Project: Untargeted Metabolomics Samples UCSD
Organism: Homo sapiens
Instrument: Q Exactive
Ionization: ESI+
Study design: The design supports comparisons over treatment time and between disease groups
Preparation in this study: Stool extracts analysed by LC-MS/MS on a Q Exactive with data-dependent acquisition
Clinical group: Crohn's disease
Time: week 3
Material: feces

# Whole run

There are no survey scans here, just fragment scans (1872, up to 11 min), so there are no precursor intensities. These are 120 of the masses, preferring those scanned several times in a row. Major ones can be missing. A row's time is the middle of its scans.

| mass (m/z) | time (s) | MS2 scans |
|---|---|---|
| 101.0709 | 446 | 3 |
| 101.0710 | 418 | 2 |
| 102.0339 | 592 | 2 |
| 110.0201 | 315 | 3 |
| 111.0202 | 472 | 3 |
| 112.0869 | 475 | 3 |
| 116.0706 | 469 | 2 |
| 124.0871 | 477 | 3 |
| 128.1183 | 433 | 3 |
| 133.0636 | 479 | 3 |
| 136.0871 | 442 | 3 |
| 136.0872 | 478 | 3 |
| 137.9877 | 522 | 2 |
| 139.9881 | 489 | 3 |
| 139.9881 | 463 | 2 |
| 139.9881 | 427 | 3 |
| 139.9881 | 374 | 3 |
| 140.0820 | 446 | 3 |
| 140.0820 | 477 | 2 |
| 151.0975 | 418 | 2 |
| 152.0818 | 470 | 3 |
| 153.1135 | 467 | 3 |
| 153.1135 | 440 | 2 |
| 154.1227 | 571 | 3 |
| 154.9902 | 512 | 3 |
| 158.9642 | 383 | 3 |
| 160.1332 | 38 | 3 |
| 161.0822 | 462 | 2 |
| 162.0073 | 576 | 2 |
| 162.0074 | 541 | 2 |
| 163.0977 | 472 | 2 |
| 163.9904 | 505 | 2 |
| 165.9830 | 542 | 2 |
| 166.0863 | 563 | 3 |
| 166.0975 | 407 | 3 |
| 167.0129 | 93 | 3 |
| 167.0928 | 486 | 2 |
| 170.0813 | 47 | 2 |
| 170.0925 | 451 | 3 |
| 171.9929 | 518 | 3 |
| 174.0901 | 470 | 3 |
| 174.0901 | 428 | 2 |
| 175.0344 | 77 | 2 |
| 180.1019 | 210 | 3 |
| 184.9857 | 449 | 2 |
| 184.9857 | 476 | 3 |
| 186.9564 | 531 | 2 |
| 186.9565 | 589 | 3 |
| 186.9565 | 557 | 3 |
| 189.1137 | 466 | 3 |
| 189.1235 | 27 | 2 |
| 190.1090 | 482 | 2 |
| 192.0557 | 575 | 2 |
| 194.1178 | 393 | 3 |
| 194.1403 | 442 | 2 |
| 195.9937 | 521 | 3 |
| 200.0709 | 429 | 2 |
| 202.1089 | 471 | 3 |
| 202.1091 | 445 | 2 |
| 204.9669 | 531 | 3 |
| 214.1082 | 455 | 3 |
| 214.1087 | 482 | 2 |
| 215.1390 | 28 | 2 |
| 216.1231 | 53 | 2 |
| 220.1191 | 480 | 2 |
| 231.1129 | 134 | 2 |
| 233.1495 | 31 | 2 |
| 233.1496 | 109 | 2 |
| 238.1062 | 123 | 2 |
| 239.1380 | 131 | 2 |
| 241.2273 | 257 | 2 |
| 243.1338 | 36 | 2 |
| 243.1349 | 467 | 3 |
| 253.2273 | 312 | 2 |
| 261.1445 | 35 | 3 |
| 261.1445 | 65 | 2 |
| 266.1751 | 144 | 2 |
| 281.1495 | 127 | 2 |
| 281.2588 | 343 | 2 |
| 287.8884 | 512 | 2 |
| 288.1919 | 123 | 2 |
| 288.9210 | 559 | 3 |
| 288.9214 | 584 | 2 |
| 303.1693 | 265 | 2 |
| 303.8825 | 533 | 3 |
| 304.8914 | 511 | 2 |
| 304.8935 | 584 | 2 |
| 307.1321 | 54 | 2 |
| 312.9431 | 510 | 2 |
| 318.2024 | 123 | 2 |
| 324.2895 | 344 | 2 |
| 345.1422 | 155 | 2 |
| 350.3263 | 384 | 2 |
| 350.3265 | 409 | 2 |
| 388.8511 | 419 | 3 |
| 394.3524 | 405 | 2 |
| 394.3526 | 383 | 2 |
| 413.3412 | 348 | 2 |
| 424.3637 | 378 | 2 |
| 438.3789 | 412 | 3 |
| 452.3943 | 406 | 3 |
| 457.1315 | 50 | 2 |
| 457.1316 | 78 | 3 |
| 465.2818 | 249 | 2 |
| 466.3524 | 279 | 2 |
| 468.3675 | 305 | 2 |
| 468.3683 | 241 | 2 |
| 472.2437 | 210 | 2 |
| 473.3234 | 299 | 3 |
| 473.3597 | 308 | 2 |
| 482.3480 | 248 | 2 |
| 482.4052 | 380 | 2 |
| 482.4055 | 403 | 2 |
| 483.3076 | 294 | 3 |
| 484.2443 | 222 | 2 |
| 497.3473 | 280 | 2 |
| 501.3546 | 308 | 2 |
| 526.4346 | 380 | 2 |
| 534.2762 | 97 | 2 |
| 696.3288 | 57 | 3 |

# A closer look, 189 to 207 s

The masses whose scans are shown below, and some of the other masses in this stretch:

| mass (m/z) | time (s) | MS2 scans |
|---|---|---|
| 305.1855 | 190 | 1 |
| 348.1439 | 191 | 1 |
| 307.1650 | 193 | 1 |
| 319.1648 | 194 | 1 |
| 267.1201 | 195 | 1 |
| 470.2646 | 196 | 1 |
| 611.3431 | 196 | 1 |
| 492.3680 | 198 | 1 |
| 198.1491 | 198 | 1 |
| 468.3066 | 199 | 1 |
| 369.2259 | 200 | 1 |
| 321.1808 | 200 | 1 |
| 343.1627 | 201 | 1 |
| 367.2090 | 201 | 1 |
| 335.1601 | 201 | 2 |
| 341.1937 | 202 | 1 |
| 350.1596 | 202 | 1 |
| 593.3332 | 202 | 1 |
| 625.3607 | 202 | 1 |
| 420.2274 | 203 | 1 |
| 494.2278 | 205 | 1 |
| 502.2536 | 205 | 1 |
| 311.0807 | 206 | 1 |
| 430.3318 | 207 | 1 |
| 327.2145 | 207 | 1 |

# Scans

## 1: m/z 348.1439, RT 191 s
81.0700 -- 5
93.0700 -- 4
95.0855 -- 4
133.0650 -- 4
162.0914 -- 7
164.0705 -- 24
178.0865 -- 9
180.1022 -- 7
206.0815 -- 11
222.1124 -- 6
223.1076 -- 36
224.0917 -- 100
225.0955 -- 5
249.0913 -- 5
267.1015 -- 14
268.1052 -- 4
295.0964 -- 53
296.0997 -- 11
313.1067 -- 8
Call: Ion formula C18H22NO6+; adduct and structure open. (p = 0.93).
Peak assignments:
313.1067 C18H17O5+ (loss of H2O + NH3)
295.0964 C18H15O4+ (loss of 2 H2O + NH3)
267.1015 C17H15O3+
249.0913 C17H13O2+
224.0917 C11H14NO4+
222.1124 C12H16NO3+
206.0815 C11H12NO3+
180.1022 C10H14NO2+
178.0865 C10H12NO2+
164.0705 C9H10NO2+
162.0914 C10H12NO+
133.0650 C9H9O+
95.0855 C7H11+
81.0700 C6H9+

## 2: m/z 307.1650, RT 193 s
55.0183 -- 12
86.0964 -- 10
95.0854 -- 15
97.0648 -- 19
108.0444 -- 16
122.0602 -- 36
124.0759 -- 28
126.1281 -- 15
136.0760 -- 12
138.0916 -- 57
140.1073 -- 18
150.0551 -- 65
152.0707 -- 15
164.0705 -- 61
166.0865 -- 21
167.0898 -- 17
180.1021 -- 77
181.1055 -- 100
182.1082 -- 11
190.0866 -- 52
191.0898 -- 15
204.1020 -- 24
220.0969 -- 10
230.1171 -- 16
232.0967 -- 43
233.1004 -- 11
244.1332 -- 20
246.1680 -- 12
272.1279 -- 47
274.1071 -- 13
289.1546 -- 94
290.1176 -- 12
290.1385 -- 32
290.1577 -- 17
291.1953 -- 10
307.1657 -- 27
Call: Ion formula probably C16H23N2O4+. (p = 0.81).
Peak assignments:
307.1657 precursor
290.1385 C16H20NO4+ (loss of NH3)
289.1546 C16H21N2O3+ (loss of H2O)
272.1279 C16H18NO3+ (loss of H2O + NH3)
244.1332 C15H18NO2+ (loss of CH5NO2)
232.0967 C13H14NO3+ (loss of C3H9NO)
230.1171 C14H16NO2+ (loss of C2H7NO2)
220.0969 C12H14NO3+ (loss of C4H9NO)
204.1020 C12H14NO2+
190.0866 C11H12NO2+
180.1021 C10H14NO2+
166.0865 C9H12NO2+
164.0705 C9H10NO2+
152.0707 C8H10NO2+
150.0551 C8H8NO2+
140.1073 C8H14NO+
138.0916 C8H12NO+
136.0760 C8H10NO+
126.1281 C8H16N+
124.0759 C7H10NO+
122.0602 C7H8NO+
108.0444 C6H6NO+
97.0648 C6H9O+
95.0854 C7H11+
86.0964 C5H12N+
55.0183 C3H3O+

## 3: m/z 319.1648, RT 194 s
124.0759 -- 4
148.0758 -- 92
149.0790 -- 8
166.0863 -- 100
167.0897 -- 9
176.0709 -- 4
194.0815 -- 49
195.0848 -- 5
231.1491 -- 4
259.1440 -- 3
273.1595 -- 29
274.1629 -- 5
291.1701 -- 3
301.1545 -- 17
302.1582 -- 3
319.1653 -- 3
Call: C17H23N2O4+; most likely C17H22N2O4 as [M+H]+. No structure assigned. (p = 0.96).
Peak assignments:
319.1653 precursor
301.1545 C17H21N2O3+ (loss of H2O)
273.1595 C16H21N2O2+ (loss of CH2O2)
231.1491 C14H19N2O+ (loss of C3H4O3)
194.0815 C10H12NO3+
166.0863 C9H12NO2+
148.0758 C9H10NO+
124.0759 C7H10NO+

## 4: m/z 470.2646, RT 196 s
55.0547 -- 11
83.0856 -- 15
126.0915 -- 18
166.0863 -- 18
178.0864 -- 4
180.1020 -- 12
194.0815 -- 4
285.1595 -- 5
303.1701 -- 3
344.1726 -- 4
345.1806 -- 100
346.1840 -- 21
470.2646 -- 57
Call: Ion formula probably C26H36N3O5+. May be an in-source fragment. (p = 0.89).
Peak assignments:
470.2646 precursor
345.1806 C19H25N2O4+
285.1595 C17H21N2O2+
180.1020 C10H14NO2+
166.0863 C9H12NO2+
126.0915 C7H12NO+
83.0856 C6H11+
55.0547 C4H7+

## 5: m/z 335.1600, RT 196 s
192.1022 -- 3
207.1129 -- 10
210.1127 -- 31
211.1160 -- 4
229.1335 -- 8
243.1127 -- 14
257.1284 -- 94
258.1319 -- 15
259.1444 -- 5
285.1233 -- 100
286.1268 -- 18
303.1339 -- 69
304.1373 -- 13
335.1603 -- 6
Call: C17H23N2O5+; most likely C17H22N2O5 as [M+H]+. No structure assigned. (p = 0.99).
Peak assignments:
335.1603 precursor
303.1339 C16H19N2O4+ (loss of CH4O)
285.1233 C16H17N2O3+
259.1444 C15H19N2O2+ (loss of C2H4O3)
257.1284 C15H17N2O2+ (loss of C2H6O3)
243.1127 C14H15N2O2+ (loss of C3H8O3)
229.1335 C14H17N2O+
210.1127 C11H16NO3+
207.1129 C11H15N2O2+

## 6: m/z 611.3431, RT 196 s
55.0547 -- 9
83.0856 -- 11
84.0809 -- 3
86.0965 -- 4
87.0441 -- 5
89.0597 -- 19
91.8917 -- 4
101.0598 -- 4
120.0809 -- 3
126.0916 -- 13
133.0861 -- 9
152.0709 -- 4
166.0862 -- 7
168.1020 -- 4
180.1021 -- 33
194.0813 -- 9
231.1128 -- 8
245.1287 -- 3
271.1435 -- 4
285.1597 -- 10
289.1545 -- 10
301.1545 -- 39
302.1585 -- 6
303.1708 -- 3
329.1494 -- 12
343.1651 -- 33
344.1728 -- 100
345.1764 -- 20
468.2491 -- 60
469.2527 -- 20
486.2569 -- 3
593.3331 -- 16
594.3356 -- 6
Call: C33H47N4O7+; most likely C33H46N4O7 as [M+H]+. No structure assigned. (p = 0.96). Likely class: Tetrapyrroles and derivatives.
Peak assignments:
593.3331 C33H45N4O6+ (loss of H2O)
468.2491 C26H34N3O5+
344.1728 C19H24N2O4+•
343.1651 C19H23N2O4+
329.1494 C18H21N2O4+
301.1545 C17H21N2O3+
289.1545 C16H21N2O3+
285.1597 C17H21N2O2+
231.1128 C13H15N2O2+
194.0813 C10H12NO3+
180.1021 C10H14NO2+
166.0862 C9H12NO2+
152.0709 C8H10NO2+
126.0916 C7H12NO+
87.0441 C4H7O2+
83.0856 C6H11+
55.0547 C4H7+

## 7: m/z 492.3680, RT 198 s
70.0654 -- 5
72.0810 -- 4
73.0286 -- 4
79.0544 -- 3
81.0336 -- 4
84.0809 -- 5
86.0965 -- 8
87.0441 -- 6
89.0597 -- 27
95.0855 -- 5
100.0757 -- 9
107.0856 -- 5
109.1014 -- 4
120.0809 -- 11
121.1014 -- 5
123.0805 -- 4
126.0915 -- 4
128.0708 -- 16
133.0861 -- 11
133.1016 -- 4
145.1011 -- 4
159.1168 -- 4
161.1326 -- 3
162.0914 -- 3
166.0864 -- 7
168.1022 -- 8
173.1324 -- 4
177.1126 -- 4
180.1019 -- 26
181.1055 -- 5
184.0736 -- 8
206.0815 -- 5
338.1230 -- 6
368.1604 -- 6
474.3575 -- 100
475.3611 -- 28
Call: Ion formula probably C29H50NO5+. (p = 0.82).
Peak assignments:
474.3575 C29H48NO4+ (loss of H2O)
206.0815 C11H12NO3+
180.1019 C10H14NO2+
168.1022 C9H14NO2+
166.0864 C9H12NO2+
145.1011 C11H13+
133.1016 C10H13+
128.0708 C6H10NO2+
126.0915 C7H12NO+
121.1014 C9H13+
120.0809 C8H10N+
107.0856 C8H11+
100.0757 C5H10NO+
95.0855 C7H11+
87.0441 C4H7O2+
86.0965 C5H12N+
84.0809 C5H10N+
72.0810 C4H10N+
70.0654 C4H8N+

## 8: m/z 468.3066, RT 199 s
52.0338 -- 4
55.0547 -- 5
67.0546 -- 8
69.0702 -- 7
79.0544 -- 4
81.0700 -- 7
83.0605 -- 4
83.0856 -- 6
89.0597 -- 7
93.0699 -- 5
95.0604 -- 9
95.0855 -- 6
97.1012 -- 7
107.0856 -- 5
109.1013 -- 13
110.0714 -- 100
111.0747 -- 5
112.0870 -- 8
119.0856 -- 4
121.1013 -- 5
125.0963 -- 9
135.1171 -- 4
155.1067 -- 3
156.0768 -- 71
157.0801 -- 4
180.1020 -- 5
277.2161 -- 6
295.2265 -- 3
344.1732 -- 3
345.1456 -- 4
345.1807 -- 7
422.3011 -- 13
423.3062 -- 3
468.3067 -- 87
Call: C24H42N3O6+; most likely C24H41N3O6 as [M+H]+. No structure assigned. (p = 0.94).
Peak assignments:
468.3067 precursor
422.3011 C23H40N3O4+ (loss of CH2O2)
277.2161 C18H29O2+
180.1020 C10H14NO2+
156.0768 C6H10N3O2+
135.1171 C10H15+
125.0963 C8H13O+
121.1013 C9H13+
112.0870 C5H10N3+
110.0714 C5H8N3+
109.1013 C8H13+
107.0856 C8H11+
97.1012 C7H13+
95.0855 C7H11+
95.0604 C5H7N2+
93.0699 C7H9+
83.0856 C6H11+
81.0700 C6H9+
69.0702 C5H9+
67.0546 C5H7+
55.0547 C4H7+

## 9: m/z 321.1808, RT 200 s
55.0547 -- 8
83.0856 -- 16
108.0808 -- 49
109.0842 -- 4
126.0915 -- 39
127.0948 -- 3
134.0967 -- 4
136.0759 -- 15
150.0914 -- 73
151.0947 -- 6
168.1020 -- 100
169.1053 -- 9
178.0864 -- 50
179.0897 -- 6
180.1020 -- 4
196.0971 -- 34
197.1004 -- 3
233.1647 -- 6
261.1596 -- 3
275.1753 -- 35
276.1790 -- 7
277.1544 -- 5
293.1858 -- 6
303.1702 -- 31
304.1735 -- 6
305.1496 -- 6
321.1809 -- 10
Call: C17H25N2O4+; most likely C17H24N2O4 as [M+H]+. No structure assigned. (p = 0.92).
Peak assignments:
321.1809 precursor
305.1496 C16H21N2O4+ (loss of CH4)
303.1702 C17H23N2O3+ (loss of H2O)
293.1858 C16H25N2O3+ (loss of CO)
277.1544 C15H21N2O3+ (loss of C2H4O)
275.1753 C16H23N2O2+ (loss of CH2O2)
233.1647 C14H21N2O+ (loss of C3H4O3)
196.0971 C10H14NO3+
178.0864 C10H12NO2+
168.1020 C9H14NO2+
150.0914 C9H12NO+
136.0759 C8H10NO+
126.0915 C7H12NO+
108.0808 C7H10N+
83.0856 C6H11+
55.0547 C4H7+

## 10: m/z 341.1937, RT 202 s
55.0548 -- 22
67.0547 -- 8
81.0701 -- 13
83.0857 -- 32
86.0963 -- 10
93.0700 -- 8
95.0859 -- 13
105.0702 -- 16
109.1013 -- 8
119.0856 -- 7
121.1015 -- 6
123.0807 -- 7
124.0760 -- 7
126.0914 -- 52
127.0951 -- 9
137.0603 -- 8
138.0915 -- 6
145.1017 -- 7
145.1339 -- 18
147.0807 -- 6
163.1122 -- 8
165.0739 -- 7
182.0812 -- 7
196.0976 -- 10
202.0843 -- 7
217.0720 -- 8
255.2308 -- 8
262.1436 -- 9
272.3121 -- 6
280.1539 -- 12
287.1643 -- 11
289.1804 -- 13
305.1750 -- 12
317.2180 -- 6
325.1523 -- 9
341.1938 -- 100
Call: Small ions: 163.1122 C11H15O+, 145.1339 C7H17N2O+, 145.1017 C11H13+, 138.0915 C8H12NO+, 137.0603 C8H9O2+, 126.0914 C7H12NO+, 124.0760 C7H10NO+, 123.0807 C8H11O+, 121.1015 C9H13+, 119.0856 C9H11+, 109.1013 C8H13+, 105.0702 C8H9+, 95.0859 C7H11+, 93.0700 C7H9+, 86.0963 C5H12N+, 83.0857 C6H11+, 81.0701 C6H9+, 67.0547 C5H7+, 55.0548 C4H7+. Possible markers: 86.0963 (leucine or isoleucine immonium).

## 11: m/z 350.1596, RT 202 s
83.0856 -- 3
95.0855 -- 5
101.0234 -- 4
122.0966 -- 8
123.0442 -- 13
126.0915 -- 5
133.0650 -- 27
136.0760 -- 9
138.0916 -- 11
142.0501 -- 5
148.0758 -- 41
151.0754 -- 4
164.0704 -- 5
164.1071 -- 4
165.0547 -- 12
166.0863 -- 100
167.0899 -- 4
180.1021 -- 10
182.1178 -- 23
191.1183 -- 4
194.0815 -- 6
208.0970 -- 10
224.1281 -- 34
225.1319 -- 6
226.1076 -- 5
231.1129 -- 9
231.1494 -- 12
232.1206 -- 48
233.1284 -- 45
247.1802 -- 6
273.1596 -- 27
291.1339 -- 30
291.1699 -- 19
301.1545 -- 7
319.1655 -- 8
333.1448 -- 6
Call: Ion formula probably C18H24NO6+. (p = 0.81).
Peak assignments:
226.1076 C11H16NO4+
224.1281 C12H18NO3+
208.0970 C11H14NO3+
194.0815 C10H12NO3+
182.1178 C10H16NO2+
180.1021 C10H14NO2+
166.0863 C9H12NO2+
165.0547 C9H9O3+
164.0704 C9H10NO2+
151.0754 C9H11O2+
148.0758 C9H10NO+
142.0501 C6H8NO3+
138.0916 C8H12NO+
136.0760 C8H10NO+
133.0650 C9H9O+
126.0915 C7H12NO+
123.0442 C7H7O2+
122.0966 C8H12N+
101.0234 C4H5O3+
95.0855 C7H11+

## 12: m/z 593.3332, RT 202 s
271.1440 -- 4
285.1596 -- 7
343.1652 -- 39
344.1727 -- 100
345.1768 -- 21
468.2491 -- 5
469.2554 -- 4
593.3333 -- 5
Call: C33H45N4O6+; most likely C33H44N4O6 as [M+H]+. No structure assigned. (p = 0.74). Likely class: Tetrapyrroles and derivatives.
Candidates for C33H44N4O6 [M+H]+, with the chance of each:
CCC1=C(C)C(Cc2[nH]c(C=C3N=C(CC4NC(=O)C(C)C4CC)C(C)=C3CCC(=O)O)c(CCC(=O)O)c2C)NC1=O (in silico), p=16%
none of these, p=84%
Peak assignments:
593.3333 precursor
468.2491 C26H34N3O5+
344.1727 C19H24N2O4+•
343.1652 C19H23N2O4+
285.1596 C17H21N2O2+

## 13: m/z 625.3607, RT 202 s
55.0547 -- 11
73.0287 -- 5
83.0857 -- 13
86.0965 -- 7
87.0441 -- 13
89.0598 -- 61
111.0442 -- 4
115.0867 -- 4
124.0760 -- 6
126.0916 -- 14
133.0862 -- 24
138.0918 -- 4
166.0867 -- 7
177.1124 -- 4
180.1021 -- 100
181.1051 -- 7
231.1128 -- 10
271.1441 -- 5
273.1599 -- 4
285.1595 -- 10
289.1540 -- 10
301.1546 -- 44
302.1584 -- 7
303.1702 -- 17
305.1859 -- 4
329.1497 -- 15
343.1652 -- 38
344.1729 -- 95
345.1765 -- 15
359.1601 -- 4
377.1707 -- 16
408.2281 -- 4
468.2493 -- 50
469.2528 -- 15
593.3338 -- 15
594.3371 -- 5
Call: Ion formula probably C34H49N4O7+. A better scan would help confirm this. (p = 0.76).
Peak assignments:
593.3338 C33H45N4O6+ (loss of CH4O)
468.2493 C26H34N3O5+
408.2281 C24H30N3O3+
377.1707 C19H25N2O6+
359.1601 C19H23N2O5+
344.1729 C19H24N2O4+•
343.1652 C19H23N2O4+
329.1497 C18H21N2O4+
303.1702 C17H23N2O3+
301.1546 C17H21N2O3+
289.1540 C16H21N2O3+
285.1595 C17H21N2O2+
273.1599 C16H21N2O2+
271.1441 C16H19N2O2+
231.1128 C13H15N2O2+
180.1021 C10H14NO2+
166.0867 C9H12NO2+
126.0916 C7H12NO+
124.0760 C7H10NO+
115.0867 C5H11N2O+
111.0442 C6H7O2+
87.0441 C4H7O2+
86.0965 C5H12N+
83.0857 C6H11+
73.0287 C3H5O2+
55.0547 C4H7+

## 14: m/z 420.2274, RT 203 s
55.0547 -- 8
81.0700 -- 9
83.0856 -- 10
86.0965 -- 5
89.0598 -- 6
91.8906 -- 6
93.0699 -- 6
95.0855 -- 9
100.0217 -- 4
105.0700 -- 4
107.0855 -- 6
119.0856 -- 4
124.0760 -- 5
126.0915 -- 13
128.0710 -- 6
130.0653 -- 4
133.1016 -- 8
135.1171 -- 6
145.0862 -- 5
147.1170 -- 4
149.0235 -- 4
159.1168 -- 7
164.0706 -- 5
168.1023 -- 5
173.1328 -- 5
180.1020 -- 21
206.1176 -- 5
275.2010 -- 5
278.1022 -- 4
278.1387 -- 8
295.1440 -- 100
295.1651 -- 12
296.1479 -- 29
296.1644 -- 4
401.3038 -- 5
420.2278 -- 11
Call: Ion formula probably C25H30N3O3+. A better scan would help confirm this. (p = 0.68).
Peak assignments:
420.2278 precursor
295.1440 C18H19N2O2+
206.1176 C12H16NO2+
180.1020 C10H14NO2+
173.1328 C13H17+
168.1023 C9H14NO2+
164.0706 C9H10NO2+
159.1168 C12H15+
149.0235 C8H5O3+
145.0862 C7H13O3+
135.1171 C10H15+
133.1016 C10H13+
130.0653 C9H8N+
128.0710 C6H10NO2+
126.0915 C7H12NO+
124.0760 C7H10NO+
107.0855 C8H11+
105.0700 C8H9+
95.0855 C7H11+
93.0699 C7H9+
86.0965 C5H12N+
83.0856 C6H11+
81.0700 C6H9+
55.0547 C4H7+

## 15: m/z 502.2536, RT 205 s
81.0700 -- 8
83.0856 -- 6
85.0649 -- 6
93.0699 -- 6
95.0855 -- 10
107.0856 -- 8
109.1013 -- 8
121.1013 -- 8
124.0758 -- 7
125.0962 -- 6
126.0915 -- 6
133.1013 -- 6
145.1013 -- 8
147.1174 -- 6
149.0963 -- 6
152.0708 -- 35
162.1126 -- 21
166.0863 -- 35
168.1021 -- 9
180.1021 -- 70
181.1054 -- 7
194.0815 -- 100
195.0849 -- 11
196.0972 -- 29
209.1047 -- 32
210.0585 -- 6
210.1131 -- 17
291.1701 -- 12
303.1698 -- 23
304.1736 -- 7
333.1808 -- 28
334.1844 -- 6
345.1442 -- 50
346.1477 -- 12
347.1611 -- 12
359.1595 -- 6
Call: Formula candidates: C22H42NNaO8P+, score 0.20. Small ions: 162.1126 C7H16NO3+, 152.0708 C8H10NO2+, 149.0963 C10H13O+, 147.1174 C11H15+, 145.1013 C11H13+, 133.1013 C10H13+, 126.0915 C7H12NO+, 125.0962 C8H13O+, 124.0758 C7H10NO+, 121.1013 C9H13+, 109.1013 C8H13+, 107.0856 C8H11+, 95.0855 C7H11+, 93.0699 C7H9+, 85.0649 C5H9O+, 83.0856 C6H11+, 81.0700 C6H9+.

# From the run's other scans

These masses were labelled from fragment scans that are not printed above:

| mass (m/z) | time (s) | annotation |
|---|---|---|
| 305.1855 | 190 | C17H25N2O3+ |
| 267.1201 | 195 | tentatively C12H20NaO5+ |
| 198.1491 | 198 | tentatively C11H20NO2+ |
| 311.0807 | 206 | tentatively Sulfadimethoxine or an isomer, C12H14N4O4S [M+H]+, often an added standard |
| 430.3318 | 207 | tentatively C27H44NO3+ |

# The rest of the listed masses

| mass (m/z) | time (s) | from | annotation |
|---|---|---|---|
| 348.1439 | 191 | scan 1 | C18H22NO6+ |
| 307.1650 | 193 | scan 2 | tentatively C16H23N2O4+ |
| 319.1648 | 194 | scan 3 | probably C17H22N2O4 [M+H]+ |
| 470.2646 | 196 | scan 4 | tentatively C26H36N3O5+ |
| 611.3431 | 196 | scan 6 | probably C33H46N4O7 [M+H]+ |
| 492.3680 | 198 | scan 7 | tentatively C29H50NO5+ |
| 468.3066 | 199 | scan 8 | probably C24H41N3O6 [M+H]+ |
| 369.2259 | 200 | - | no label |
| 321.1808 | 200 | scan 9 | probably C17H24N2O4 [M+H]+ |
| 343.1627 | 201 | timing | probably [M+Na]+ of the molecule that gives 321.1808 (C17H24N2O4) |
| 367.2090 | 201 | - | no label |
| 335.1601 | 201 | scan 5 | probably C17H22N2O5 [M+H]+ |
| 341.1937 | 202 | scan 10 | no label |
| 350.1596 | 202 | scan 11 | tentatively C18H24NO6+ |
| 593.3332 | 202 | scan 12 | probably C33H44N4O6 [M+H]+ |
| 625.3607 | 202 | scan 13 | tentatively C34H49N4O7+ |
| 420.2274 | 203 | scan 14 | tentatively C25H30N3O3+ |
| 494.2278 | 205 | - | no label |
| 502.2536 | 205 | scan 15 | no label |
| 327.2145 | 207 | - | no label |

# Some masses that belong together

- At 200 s, 2 masses probably come from one molecule, C17H24N2O4: 321.1808 [M+H]+ and 343.1627 [M+Na]+.